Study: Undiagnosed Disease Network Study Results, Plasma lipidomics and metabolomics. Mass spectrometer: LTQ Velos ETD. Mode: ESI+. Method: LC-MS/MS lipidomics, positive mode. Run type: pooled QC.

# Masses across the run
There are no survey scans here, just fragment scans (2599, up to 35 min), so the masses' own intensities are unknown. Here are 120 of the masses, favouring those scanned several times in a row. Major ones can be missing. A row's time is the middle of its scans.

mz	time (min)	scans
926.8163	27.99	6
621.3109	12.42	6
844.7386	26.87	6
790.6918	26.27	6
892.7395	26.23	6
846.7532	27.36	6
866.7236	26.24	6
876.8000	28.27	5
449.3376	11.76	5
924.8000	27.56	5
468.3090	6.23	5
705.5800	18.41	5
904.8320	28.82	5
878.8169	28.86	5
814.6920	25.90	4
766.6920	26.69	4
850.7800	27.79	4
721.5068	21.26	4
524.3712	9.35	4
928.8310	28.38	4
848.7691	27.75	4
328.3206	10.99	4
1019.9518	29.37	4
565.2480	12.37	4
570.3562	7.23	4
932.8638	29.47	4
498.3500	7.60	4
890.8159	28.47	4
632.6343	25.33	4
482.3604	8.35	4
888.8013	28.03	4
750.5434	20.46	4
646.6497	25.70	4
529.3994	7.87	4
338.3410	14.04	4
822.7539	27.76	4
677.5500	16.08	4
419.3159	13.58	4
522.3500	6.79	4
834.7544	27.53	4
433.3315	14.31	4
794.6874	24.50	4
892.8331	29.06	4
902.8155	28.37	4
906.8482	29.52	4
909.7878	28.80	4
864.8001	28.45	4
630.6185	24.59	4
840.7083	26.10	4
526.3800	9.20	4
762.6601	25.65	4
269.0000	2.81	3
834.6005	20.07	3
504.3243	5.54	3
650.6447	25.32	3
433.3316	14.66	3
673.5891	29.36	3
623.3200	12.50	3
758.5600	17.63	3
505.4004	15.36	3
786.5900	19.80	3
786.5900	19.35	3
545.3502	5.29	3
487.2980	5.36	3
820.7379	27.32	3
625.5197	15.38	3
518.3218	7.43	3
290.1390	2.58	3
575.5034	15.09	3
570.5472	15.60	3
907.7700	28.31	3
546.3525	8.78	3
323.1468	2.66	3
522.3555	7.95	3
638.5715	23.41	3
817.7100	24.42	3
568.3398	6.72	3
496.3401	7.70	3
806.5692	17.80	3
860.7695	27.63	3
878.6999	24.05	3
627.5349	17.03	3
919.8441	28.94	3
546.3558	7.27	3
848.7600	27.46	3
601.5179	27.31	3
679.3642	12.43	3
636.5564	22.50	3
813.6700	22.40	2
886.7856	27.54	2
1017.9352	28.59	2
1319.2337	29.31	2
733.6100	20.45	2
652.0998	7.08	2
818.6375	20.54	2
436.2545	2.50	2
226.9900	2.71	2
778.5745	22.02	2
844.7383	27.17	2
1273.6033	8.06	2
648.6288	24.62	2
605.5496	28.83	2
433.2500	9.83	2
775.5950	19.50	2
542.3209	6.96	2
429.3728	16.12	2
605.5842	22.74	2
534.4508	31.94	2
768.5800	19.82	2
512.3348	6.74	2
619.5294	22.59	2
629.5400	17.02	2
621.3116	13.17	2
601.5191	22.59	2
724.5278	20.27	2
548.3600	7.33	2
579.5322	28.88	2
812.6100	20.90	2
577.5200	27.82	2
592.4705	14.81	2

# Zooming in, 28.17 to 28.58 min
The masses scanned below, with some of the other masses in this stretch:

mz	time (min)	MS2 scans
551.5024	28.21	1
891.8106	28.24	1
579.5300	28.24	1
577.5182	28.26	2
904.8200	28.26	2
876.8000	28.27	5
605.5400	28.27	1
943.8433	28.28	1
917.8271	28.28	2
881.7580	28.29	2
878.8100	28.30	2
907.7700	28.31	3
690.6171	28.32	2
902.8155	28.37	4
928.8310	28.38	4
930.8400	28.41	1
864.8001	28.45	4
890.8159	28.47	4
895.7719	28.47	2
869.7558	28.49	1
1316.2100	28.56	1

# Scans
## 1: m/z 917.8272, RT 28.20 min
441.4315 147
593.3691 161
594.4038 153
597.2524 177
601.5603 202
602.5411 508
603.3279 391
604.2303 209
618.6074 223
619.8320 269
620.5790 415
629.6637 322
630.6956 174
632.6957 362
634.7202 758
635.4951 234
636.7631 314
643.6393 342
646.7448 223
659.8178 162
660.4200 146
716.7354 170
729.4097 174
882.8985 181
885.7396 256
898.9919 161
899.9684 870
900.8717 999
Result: Tentative composition C57H109N2O6+. A better scan would help confirm this.

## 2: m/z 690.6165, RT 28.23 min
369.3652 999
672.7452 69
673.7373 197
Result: Tentative composition C47H80NO2+. A better scan would help confirm this. Some main peaks are unassigned, so the spectrum may be mixed.

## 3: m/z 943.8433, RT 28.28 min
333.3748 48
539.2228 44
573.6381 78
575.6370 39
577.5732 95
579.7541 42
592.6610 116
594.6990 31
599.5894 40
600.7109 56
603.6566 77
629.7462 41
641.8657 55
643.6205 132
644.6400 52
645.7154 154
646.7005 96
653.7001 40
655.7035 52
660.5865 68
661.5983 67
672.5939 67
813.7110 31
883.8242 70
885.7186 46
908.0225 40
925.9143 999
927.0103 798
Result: Ion formula C59H111N2O6+; adduct and structure open. Another ion of the same compound would help confirm this. Some main peaks are unassigned, so the spectrum may be mixed.

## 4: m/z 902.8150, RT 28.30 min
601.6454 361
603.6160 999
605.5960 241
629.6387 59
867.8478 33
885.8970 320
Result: Tentative composition C57H108NO6+.

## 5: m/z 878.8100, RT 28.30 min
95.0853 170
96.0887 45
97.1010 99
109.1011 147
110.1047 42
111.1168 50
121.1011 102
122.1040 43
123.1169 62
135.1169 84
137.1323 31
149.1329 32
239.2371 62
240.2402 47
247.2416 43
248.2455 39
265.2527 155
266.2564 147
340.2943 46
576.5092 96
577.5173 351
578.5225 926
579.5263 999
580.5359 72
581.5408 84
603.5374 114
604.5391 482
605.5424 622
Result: Tentative composition C55H106NO6+. What was isolated is the M+2 isotope of that ion.

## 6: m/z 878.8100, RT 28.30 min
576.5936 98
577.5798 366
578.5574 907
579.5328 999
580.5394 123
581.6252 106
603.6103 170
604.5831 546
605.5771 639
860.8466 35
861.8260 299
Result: Tentative composition C55H106NO6+. What was isolated is the M+2 isotope of that ion. (p = 0.86)

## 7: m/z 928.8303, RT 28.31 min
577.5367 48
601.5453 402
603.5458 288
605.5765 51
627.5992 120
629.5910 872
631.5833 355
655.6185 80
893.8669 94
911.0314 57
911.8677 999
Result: Tentative composition C59H110NO6+.

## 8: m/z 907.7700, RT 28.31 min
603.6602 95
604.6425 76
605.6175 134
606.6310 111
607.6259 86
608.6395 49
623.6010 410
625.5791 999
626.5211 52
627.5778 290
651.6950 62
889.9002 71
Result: Likely formula C57H104O6 ([M+Na]+, ion C57H104NaO6+). (p = 0.91). Class: Glycerolipids. A better scan would help confirm this.
Assigned peaks: 625.5791 C39H77O5+

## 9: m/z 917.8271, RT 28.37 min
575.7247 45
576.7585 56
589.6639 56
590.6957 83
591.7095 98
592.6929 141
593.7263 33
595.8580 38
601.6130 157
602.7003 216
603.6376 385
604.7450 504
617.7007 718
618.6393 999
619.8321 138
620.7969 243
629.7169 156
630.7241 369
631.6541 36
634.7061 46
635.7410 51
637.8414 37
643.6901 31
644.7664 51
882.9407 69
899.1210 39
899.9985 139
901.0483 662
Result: Tentative composition C57H109N2O6+. Another ion of the same compound would help confirm this.

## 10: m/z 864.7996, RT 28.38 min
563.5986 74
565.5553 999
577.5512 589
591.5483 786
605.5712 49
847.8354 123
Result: Ion formula C54H106NO6+; adduct and structure open. A better scan would help confirm this.

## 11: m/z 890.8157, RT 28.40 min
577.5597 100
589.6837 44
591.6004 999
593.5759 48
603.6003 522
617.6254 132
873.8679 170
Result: Ion formula C56H108NO6+; adduct and structure open. A better scan would help confirm this.

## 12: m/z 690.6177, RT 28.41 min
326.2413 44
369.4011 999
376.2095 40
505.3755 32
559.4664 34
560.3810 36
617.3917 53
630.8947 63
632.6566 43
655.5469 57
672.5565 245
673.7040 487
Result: Tentative composition C47H80NO2+. A better scan would help confirm this. Some main peaks are unassigned, so the spectrum may be mixed.

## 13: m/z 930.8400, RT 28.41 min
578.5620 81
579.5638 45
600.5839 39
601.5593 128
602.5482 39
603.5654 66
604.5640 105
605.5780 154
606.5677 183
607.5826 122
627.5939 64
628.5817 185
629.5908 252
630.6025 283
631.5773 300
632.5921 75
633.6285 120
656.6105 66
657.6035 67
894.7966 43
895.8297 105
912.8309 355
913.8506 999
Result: Ion formula C59H110NO6+; adduct and structure open. What was isolated is the M+2 isotope of that ion.

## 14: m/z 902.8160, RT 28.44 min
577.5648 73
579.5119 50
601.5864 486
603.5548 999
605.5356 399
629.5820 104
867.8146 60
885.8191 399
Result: Elutes with scan 8, and the two masses fit one molecule, C57H104O6, as [M+Na]+ there and [M+NH4]+ here. That would make the ion C57H108NO6+.
Assigned peaks: 885.8191 C57H107NO5+• | 605.5356 C38H71NO4+• | 603.5548 C36H75O6+

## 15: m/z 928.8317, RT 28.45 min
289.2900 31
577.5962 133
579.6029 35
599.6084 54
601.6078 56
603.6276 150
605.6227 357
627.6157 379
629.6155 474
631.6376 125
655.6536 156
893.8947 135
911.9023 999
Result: Ion formula C59H110NO6+; adduct and structure open.

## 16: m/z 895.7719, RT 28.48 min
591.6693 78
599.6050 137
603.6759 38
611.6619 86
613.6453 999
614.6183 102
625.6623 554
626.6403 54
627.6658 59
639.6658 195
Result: Ion formula C56H104NaO6+; adduct and structure open. A better scan would help confirm this.

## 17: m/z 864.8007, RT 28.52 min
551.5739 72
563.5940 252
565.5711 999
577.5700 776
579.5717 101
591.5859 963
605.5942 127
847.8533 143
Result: Tentative composition C54H106NO6+. A better scan would help confirm this. Some main peaks are unassigned, so the spectrum may be mixed.

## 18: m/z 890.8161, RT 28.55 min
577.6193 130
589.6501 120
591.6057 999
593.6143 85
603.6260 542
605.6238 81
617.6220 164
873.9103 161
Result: Tentative composition C56H108NO6+.
Assigned peaks: 617.6220 C42H81O2+ | 605.6238 C41H81O2+ | 591.6057 C40H79O2+

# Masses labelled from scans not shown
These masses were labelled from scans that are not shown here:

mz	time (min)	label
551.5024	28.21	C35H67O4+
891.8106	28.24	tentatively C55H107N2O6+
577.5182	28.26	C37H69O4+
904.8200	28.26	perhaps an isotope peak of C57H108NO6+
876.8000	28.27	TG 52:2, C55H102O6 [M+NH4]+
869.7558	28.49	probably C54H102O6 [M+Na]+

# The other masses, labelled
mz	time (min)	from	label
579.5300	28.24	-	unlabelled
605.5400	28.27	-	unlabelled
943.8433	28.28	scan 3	probably C59H111N2O6+ (the spectrum may be mixed)
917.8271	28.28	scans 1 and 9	tentatively C57H109N2O6+
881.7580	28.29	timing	probably [M+Na]+ of the molecule that gives 876.8000 (TG 52:2)
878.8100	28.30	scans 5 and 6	perhaps an isotope peak of C55H106NO6+
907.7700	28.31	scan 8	probably C57H104O6 [M+Na]+
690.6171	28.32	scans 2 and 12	tentatively C47H80NO2+ (the spectrum may be mixed)
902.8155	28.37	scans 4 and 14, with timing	probably [M+NH4]+ of the molecule that gives 907.7700 (C57H104O6)
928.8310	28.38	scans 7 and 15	tentatively C59H110NO6+
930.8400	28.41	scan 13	perhaps an isotope peak of C59H110NO6+
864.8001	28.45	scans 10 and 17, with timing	probably [M+NH4]+ of the molecule that gives 869.7558 (C54H102O6)
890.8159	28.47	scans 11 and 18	probably C56H108NO6+
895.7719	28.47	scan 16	probably C56H104NaO6+
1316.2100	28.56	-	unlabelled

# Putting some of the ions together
- At 28.27 min, 2 masses probably come from one molecule, TG 52:2 (C55H102O6): 876.8000 [M+NH4]+ and 881.7580 [M+Na]+.
- At 28.31 min, 2 masses probably come from one molecule, C57H104O6: 907.7700 [M+Na]+ and 902.8155 [M+NH4]+.
- At 28.49 min, 2 masses probably come from one molecule, C54H102O6: 869.7558 [M+Na]+ and 864.8001 [M+NH4]+.